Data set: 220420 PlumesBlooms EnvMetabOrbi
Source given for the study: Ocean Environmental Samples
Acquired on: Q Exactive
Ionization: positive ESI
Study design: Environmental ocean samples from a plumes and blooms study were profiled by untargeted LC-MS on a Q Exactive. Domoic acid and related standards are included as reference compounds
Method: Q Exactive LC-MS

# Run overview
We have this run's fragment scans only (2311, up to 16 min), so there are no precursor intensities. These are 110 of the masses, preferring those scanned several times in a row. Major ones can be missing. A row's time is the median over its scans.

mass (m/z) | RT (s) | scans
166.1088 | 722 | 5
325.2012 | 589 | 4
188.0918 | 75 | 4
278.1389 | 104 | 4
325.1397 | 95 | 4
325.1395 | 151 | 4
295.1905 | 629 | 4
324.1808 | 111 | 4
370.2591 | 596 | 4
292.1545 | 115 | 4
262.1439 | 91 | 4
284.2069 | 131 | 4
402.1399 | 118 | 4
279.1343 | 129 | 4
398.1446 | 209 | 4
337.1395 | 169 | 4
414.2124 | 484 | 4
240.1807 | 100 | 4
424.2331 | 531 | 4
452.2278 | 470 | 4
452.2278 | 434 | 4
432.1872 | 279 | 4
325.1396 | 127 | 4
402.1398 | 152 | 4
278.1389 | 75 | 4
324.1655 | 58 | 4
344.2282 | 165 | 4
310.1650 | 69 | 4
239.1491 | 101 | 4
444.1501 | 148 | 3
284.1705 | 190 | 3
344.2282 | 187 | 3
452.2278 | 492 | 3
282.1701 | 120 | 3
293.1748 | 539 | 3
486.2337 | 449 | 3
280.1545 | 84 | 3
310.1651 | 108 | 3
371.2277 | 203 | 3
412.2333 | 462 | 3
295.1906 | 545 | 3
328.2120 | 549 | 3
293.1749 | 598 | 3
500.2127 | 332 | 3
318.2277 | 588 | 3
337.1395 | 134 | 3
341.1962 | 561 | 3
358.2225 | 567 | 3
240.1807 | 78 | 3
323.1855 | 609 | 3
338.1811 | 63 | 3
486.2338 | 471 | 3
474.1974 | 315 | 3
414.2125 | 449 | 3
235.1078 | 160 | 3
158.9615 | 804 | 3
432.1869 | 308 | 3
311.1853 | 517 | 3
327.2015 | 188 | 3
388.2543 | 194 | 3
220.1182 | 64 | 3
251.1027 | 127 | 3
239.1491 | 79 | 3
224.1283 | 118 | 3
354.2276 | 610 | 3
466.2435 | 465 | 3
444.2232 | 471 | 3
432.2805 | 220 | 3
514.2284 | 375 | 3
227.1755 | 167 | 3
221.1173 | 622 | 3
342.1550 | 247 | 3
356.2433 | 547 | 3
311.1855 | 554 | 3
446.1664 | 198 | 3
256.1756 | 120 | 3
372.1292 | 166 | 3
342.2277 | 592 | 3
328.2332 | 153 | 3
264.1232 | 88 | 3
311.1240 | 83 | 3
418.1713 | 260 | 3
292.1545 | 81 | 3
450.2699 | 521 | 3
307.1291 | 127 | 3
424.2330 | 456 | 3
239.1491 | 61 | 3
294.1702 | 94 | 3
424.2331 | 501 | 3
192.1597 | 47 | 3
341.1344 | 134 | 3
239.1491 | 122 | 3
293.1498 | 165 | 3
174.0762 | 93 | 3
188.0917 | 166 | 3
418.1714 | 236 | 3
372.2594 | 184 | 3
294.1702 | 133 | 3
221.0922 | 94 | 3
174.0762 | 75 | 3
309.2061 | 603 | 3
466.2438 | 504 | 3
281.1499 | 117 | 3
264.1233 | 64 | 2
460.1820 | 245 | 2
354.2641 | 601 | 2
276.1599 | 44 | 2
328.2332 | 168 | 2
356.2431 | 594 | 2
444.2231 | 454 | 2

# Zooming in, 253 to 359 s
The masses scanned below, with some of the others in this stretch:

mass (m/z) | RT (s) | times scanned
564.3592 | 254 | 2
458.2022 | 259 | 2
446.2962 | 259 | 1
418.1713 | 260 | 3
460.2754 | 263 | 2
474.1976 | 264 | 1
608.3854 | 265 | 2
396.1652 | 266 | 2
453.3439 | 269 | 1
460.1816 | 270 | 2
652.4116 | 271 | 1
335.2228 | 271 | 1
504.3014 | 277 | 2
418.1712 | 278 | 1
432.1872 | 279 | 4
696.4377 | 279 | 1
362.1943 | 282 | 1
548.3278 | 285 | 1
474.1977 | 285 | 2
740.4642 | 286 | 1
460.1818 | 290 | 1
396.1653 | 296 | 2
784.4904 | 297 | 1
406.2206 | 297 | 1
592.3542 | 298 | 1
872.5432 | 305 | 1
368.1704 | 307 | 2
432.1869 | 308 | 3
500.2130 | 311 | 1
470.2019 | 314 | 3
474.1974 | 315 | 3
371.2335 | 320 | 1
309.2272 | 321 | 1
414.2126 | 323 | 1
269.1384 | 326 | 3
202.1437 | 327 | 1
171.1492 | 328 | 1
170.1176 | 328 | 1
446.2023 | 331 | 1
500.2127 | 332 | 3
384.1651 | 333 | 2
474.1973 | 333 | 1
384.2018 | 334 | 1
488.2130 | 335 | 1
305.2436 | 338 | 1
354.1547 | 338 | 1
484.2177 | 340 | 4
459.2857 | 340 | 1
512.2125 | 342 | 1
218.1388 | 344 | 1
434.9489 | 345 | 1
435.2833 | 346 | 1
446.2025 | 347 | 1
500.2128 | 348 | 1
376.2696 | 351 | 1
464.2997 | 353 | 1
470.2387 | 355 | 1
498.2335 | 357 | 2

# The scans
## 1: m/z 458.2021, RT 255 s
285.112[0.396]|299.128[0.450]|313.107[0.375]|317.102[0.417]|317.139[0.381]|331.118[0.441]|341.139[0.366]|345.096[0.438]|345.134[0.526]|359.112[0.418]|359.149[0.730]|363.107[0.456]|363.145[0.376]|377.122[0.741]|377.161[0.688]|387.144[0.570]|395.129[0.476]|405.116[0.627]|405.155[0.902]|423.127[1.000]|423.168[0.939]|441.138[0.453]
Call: Ion formula C21H32NO10+; adduct and structure open. Estimated probability 0.99.
Annotated peaks:
299.128 C18H19O4+
313.107 C18H17O5+
317.139 C18H21O5+
331.118 C18H19O6+
341.139 C20H21O5+
345.096 C18H17O7+
345.134 C19H21O6+
359.112 C19H19O7+
359.149 C20H23O6+
363.107 C18H19O8+
363.145 C19H23O7+
377.122 C19H21O8+
377.161 C20H25O7+
387.144 C21H23O7+
405.155 C21H25O8+ (loss of 2 H2O + NH3)

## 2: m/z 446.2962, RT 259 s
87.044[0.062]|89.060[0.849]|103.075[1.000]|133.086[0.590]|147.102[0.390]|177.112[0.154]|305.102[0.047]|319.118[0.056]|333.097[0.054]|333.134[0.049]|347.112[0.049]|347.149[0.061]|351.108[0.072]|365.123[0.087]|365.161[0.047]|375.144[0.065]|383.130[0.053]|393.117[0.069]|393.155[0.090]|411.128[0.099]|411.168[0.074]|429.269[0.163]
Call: C19H44NO10+; most likely C19H40O10 as [M+NH4]+. No structure assigned. Estimated probability 1.00. Class: Organooxygen compounds.
Candidates for C19H40O10 [M+NH4]+, with the chance of each:
0.25 nonaethylene glycol monomethyl ether, COCCOCCOCCOCCOCCOCCOCCOCCOCCO
0.75 not listed
Annotated peaks:
87.044 C4H7O2+
89.060 C4H9O2+
103.075 C5H11O2+
133.086 C6H13O3+
147.102 C7H15O3+
177.112 C8H17O4+
429.269 C19H41O10+ (loss of NH3)

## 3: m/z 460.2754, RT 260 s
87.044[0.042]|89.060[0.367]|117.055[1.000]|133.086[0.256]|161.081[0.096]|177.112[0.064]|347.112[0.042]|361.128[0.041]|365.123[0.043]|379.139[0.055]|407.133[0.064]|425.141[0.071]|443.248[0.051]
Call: C19H42NO11+; most likely C19H38O11 as [M+NH4]+. No structure assigned. Estimated probability 1.00. Class: Carboxylic acids and derivatives.
Candidates for C19H38O11 [M+NH4]+, with the chance of each:
0.23 COC(=O)COCCOCCOCCOCCOCCOCCOCCOCCO
0.07 O=C(O)CCOCCOCCOCCOCCOCCOCCOCCOCCO
0.70 not listed
Annotated peaks:
87.044 C4H7O2+
89.060 C4H9O2+
117.055 C5H9O3+
133.086 C6H13O3+
161.081 C7H13O4+
177.112 C8H17O4+
443.248 C19H39O11+ (loss of NH3)

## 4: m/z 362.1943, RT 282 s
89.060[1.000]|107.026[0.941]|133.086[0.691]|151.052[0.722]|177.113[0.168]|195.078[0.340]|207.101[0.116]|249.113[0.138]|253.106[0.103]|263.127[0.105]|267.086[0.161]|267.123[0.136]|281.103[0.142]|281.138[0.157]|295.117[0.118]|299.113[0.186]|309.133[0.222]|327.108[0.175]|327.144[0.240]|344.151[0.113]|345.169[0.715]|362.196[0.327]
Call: C14H33ClNO7+; most likely C14H29ClO7 as [M+NH4]+. No structure assigned. Estimated probability 0.91.
Candidates for C14H29ClO7 [M+NH4]+, with the chance of each:
0.43 OCCOCCOCCOCCOCCOCCOCCCl
0.57 not listed
Annotated peaks:
89.060 C4H9O2+
107.026 C4H8ClO+
133.086 C6H13O3+
151.052 C6H12ClO2+
177.113 C8H17O4+
195.078 C8H16ClO3+
362.196 C14H33ClNO7+ (precursor)

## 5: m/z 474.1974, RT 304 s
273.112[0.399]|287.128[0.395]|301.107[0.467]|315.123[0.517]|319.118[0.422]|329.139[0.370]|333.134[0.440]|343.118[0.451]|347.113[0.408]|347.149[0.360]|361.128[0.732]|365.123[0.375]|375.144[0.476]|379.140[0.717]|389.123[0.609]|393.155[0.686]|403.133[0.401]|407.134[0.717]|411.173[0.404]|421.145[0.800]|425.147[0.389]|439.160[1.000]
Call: Ion formula C21H32NO11+; adduct and structure open. Estimated probability 0.95.
Annotated peaks:
315.123 C18H19O5+
329.139 C19H21O5+
333.134 C18H21O6+
343.118 C19H19O6+
347.113 C18H19O7+
347.149 C19H23O6+
361.128 C19H21O7+
365.123 C18H21O8+
375.144 C20H23O7+
379.140 C19H23O8+
389.123 C20H21O8+
393.155 C20H25O8+
407.134 C20H23O9+
439.160 C21H27O10+ (loss of H2O + NH3)

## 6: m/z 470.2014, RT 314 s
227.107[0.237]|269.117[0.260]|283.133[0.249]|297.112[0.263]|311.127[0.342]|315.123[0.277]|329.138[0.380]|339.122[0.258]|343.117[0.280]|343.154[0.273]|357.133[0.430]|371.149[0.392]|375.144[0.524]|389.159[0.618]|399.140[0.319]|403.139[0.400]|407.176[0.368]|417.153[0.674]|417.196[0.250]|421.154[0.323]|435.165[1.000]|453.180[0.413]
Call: C22H32NO10+; most likely C22H28O10 as [M+NH4]+. No structure assigned. Estimated probability 0.97.
Annotated peaks:
227.107 C15H15O2+
311.127 C19H19O4+
329.138 C19H21O5+
343.117 C19H19O6+
343.154 C20H23O5+
357.133 C20H21O6+
371.149 C21H23O6+
375.144 C20H23O7+
389.159 C21H25O7+
403.139 C21H23O8+
435.165 C22H27O9+ (loss of H2O + NH3)

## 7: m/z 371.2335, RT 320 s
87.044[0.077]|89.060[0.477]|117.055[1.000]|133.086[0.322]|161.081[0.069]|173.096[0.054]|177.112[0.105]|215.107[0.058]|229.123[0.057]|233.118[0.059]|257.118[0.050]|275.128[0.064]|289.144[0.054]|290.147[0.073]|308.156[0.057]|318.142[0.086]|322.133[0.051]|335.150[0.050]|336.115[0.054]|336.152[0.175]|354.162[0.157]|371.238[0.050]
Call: By mass alone: 161.081 C7H13O4+, 133.086 C6H13O3+, 117.055 C5H9O3+, 89.060 C4H9O2+, 87.044 C4H7O2+. Possible markers: 133.086 (polyethylene glycol unit), 89.060 (polyethylene glycol unit). No confident formula. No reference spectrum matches.

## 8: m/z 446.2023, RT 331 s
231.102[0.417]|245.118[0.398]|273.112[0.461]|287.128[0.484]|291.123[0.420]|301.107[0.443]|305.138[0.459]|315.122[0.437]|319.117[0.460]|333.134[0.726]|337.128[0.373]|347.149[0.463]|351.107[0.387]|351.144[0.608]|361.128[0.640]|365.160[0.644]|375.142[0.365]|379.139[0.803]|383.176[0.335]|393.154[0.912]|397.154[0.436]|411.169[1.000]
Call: C20H32NO10+; most likely C20H28O10 as [M+NH4]+. No structure assigned. Estimated probability 0.90.
Annotated peaks:
231.102 C14H15O3+
245.118 C15H17O3+
287.128 C17H19O4+
301.107 C17H17O5+
305.138 C17H21O5+
315.122 C18H19O5+
319.117 C17H19O6+
333.134 C18H21O6+
337.128 C17H21O7+
347.149 C19H23O6+
351.107 C17H19O8+
351.144 C18H23O7+
361.128 C19H21O7+
365.160 C19H25O7+
379.139 C19H23O8+
393.154 C20H25O8+ (loss of 2 H2O + NH3)

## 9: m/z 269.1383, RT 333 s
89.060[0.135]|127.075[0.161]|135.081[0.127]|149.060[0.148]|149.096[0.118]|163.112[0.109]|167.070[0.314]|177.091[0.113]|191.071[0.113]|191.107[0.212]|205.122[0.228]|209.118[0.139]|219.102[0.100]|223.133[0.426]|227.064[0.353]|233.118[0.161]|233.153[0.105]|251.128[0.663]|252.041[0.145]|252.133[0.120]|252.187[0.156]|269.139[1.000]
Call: C14H21O5+; most likely C14H20O5 as [M+H]+. No structure assigned. Estimated probability 0.84.
Annotated peaks:
89.060 C4H9O2+
127.075 C7H11O2+
135.081 C9H11O+
149.060 C9H9O2+
149.096 C10H13O+
163.112 C11H15O+
167.070 C9H11O3+
177.091 C11H13O2+ (loss of C3H8O3)
191.071 C11H11O3+
191.107 C12H15O2+ (loss of C2H6O3)
205.122 C13H17O2+ (loss of CH2O2 + H2O)
209.118 C12H17O3+ (loss of C2H4O2)
219.102 C13H15O3+
223.133 C13H19O3+ (loss of CH2O2)
233.118 C14H17O3+ (loss of 2 H2O)
251.128 C14H19O4+ (loss of H2O)
269.139 C14H21O5+ (precursor)

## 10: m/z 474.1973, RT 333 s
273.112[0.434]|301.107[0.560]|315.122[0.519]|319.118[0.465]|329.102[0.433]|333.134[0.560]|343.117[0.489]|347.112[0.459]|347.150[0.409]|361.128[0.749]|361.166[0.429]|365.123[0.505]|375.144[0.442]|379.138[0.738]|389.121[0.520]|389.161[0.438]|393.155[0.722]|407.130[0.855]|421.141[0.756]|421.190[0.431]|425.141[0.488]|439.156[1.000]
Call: C21H32NO11+; most likely C21H28O11 as [M+NH4]+. No structure assigned. Estimated probability 0.88.
Annotated peaks:
315.122 C18H19O5+
329.102 C18H17O6+
333.134 C18H21O6+
343.117 C19H19O6+
347.112 C18H19O7+
347.150 C19H23O6+
361.128 C19H21O7+
361.166 C20H25O6+
365.123 C18H21O8+
375.144 C20H23O7+
379.138 C19H23O8+
393.155 C20H25O8+

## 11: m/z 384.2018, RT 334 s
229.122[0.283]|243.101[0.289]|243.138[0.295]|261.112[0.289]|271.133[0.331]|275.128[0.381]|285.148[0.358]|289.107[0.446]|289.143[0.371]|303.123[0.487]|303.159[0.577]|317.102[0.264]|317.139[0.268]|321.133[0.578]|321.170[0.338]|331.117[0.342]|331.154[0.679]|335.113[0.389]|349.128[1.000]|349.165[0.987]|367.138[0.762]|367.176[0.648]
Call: C19H30NO7+; most likely C19H26O7 as [M+NH4]+. No structure assigned. Estimated probability 1.00.
Annotated peaks:
243.138 C16H19O2+
271.133 C17H19O3+
275.128 C16H19O4+
285.148 C18H21O3+
289.107 C16H17O5+
289.143 C17H21O4+
303.123 C17H19O5+
303.159 C18H23O4+
317.139 C18H21O5+
321.133 C17H21O6+
321.170 C18H25O5+ (loss of CH5NO2)
331.154 C19H23O5+ (loss of 2 H2O + NH3)
349.165 C19H25O6+ (loss of H2O + NH3)
367.176 C19H27O7+ (loss of NH3)

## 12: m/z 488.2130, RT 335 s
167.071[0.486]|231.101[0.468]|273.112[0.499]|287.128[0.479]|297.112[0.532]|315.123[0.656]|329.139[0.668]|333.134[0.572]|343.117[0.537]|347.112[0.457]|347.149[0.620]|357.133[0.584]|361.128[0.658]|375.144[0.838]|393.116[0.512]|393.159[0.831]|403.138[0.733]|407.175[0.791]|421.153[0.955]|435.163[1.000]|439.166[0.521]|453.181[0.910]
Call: Best ion formula, uncertain: C22H34NO11+.

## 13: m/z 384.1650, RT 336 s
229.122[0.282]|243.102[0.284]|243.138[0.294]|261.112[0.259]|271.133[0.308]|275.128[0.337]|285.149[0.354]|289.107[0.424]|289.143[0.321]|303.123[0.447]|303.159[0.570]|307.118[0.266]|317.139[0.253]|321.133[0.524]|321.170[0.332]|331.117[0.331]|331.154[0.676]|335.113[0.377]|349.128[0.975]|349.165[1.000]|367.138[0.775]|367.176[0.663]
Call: C18H26NO8+; most likely C18H22O8 as [M+NH4]+. No structure assigned. Estimated probability 0.99.
Annotated peaks:
229.122 C15H17O2+
243.102 C15H15O3+
243.138 C16H19O2+
261.112 C15H17O4+
271.133 C17H19O3+
275.128 C16H19O4+
289.107 C16H17O5+
289.143 C17H21O4+ (loss of CH5NO4)
303.123 C17H19O5+
307.118 C16H19O6+ (loss of C2H7NO2)
321.133 C17H21O6+ (loss of CH5NO2)
331.117 C18H19O6+ (loss of 2 H2O + NH3)
335.113 C17H19O7+
349.128 C18H21O7+ (loss of H2O + NH3)
367.138 C18H23O8+ (loss of NH3)

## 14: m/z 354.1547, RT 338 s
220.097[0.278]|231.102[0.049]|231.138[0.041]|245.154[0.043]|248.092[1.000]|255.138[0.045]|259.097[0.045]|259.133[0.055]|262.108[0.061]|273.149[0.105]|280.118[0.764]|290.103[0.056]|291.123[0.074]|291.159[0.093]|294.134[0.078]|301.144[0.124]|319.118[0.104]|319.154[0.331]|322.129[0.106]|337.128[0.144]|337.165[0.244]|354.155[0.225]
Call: Ion formula C17H24NO7+; adduct and structure open. Estimated probability 0.95.
Annotated peaks:
220.097 C12H14NO3+
231.102 C14H15O3+
231.138 C15H19O2+
245.154 C16H21O2+
248.092 C13H14NO4+
259.097 C15H15O4+
259.133 C16H19O3+ (loss of CH5NO4)
262.108 C14H16NO4+ (loss of C3H8O3)
280.118 C14H18NO5+ (loss of C3H6O2)
290.103 C15H16NO5+
291.123 C16H19O5+ (loss of CH5NO2)
294.134 C15H20NO5+ (loss of C2H4O2)
319.118 C17H19O6+ (loss of H2O + NH3)
322.129 C16H20NO6+ (loss of CH4O)
337.128 C17H21O7+ (loss of NH3)
354.155 C17H24NO7+ (precursor)

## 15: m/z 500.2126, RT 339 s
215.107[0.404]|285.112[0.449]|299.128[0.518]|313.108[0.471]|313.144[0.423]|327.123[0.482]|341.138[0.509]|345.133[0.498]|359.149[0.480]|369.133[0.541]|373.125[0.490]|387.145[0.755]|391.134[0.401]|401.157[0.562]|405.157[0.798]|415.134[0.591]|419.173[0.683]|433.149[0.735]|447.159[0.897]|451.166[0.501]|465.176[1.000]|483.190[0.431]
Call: Ion formula C23H34NO11+; adduct and structure open.

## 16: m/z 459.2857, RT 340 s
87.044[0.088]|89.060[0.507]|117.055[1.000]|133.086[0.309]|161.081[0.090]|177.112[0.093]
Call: By mass alone: 161.081 C7H13O4+, 133.086 C6H13O3+, 117.055 C5H9O3+, 89.060 C4H9O2+, 87.044 C4H7O2+. Possible markers: 133.086 (polyethylene glycol unit), 89.060 (polyethylene glycol unit). No confident formula. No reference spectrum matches.

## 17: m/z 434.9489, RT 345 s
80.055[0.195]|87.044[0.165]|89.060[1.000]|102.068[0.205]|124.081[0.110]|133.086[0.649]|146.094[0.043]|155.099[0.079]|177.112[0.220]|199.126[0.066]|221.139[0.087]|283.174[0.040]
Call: By mass alone: 133.086 C6H13O3+, 89.060 C4H9O2+, 87.044 C4H7O2+. Possible markers: 133.086 (polyethylene glycol unit), 89.060 (polyethylene glycol unit). No confident formula. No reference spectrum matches.

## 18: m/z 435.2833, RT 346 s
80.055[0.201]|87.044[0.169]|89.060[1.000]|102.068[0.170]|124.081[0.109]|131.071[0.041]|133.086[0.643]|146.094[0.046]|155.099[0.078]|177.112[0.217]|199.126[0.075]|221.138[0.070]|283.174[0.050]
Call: By mass alone: 133.086 C6H13O3+, 89.060 C4H9O2+, 87.044 C4H7O2+. Possible markers: 133.086 (polyethylene glycol unit), 89.060 (polyethylene glycol unit). No confident formula. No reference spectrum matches.

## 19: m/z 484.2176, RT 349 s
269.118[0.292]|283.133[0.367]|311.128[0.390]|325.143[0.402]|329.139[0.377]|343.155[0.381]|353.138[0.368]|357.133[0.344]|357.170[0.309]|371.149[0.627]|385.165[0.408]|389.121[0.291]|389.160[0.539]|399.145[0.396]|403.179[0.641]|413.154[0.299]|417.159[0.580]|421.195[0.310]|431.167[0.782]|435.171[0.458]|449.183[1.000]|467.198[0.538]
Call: Ion formula C23H34NO10+; adduct and structure open.

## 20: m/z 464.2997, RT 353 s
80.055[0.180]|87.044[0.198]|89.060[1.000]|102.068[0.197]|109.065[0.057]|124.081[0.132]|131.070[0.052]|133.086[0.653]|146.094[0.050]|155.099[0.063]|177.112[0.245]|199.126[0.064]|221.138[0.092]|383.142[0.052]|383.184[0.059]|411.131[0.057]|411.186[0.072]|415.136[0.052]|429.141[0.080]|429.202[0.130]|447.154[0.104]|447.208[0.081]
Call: By mass alone: 133.086 C6H13O3+, 131.070 C6H11O3+, 109.065 C7H9O+, 89.060 C4H9O2+, 87.044 C4H7O2+. Possible markers: 133.086 (polyethylene glycol unit), 89.060 (polyethylene glycol unit). Formula candidates: C26H42NO6+, score 0.19. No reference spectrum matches.

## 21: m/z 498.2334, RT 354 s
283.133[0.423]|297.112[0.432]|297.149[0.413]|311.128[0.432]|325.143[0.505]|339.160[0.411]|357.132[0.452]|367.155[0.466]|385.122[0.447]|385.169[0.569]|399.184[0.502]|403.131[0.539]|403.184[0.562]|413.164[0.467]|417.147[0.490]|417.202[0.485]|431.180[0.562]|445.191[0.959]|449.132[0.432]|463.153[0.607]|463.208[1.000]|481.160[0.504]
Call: Ion formula C24H36NO10+; adduct and structure open. This scan alone may not settle the call. Some main peaks are unassigned, so the spectrum may be mixed.

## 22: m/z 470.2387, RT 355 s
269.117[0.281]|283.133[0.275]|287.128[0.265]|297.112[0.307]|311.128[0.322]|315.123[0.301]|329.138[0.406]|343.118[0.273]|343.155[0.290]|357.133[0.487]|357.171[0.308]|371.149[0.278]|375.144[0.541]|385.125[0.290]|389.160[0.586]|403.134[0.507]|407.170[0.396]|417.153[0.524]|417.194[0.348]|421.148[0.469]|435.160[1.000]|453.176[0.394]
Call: C23H36NO9+; most likely C23H32O9 as [M+NH4]+. No structure assigned. Some main peaks are unassigned, so the spectrum may be mixed.

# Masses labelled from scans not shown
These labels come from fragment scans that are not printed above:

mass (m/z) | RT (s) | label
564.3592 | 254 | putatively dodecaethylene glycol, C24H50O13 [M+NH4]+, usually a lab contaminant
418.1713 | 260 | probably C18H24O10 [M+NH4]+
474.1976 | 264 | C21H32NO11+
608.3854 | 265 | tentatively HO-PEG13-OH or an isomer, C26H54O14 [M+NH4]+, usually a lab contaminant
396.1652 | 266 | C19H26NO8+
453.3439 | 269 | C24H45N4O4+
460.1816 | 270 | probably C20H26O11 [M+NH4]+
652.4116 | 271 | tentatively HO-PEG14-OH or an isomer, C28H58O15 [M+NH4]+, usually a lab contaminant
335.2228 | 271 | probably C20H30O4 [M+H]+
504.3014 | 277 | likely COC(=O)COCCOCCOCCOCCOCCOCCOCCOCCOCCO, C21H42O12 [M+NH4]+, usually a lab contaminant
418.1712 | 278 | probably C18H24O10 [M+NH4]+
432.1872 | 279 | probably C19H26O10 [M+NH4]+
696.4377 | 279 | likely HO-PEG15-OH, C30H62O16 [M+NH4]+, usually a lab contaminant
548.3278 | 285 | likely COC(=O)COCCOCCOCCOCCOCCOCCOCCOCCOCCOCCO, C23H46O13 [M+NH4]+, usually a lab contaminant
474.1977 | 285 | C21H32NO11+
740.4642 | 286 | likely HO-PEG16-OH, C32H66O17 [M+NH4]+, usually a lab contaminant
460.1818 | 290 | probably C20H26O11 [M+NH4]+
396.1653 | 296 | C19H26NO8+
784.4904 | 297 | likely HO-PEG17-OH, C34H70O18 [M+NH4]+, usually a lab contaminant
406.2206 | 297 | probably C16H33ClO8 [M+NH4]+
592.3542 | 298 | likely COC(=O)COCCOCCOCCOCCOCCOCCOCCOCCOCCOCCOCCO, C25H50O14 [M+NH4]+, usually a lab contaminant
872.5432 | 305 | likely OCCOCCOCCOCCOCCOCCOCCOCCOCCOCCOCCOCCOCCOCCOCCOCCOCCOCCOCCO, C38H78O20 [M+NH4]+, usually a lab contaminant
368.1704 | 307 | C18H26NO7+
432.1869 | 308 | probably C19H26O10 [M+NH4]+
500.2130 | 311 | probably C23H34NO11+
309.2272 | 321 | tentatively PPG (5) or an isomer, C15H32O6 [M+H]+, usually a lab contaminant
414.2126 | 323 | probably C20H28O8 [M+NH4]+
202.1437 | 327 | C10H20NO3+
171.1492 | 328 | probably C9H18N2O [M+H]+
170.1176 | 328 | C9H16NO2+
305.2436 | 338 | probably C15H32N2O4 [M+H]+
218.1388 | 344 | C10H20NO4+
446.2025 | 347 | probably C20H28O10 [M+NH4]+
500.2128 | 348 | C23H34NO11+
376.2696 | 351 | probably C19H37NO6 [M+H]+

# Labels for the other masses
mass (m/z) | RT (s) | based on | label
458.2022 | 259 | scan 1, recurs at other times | C21H32NO10+ (perhaps background, or a peak's tail)
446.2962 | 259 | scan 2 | probably C19H40O10 [M+NH4]+
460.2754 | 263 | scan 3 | probably C19H38O11 [M+NH4]+, in a PEG-type series, so probably a contaminant
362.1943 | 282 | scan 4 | probably C14H29ClO7 [M+NH4]+
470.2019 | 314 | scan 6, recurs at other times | probably C22H28O10 [M+NH4]+ (perhaps background, or a peak's tail)
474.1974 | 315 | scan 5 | C21H32NO11+
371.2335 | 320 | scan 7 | unknown
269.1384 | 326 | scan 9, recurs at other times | probably C14H20O5 [M+H]+ (perhaps background, or a peak's tail)
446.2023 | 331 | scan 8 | probably C20H28O10 [M+NH4]+
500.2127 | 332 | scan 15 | probably C23H34NO11+
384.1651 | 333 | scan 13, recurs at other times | probably C18H22O8 [M+NH4]+ (perhaps background, or a peak's tail)
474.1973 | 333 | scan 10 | probably C21H28O11 [M+NH4]+
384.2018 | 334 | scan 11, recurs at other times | probably C19H26O7 [M+NH4]+ (perhaps background, or a peak's tail)
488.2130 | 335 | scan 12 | tentatively C22H34NO11+
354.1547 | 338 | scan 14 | C17H24NO7+
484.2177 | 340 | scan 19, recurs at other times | probably C23H34NO10+ (perhaps background, or a peak's tail)
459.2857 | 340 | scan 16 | unknown
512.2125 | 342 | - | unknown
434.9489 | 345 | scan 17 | unknown
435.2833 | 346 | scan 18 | unknown
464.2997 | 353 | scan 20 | unknown
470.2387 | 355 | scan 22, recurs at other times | probably C23H32O9 [M+NH4]+ (the spectrum may be mixed) (perhaps background, or a peak's tail)
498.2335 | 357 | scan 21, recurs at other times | probably C24H36NO10+ (the spectrum may be mixed) (perhaps background, or a peak's tail)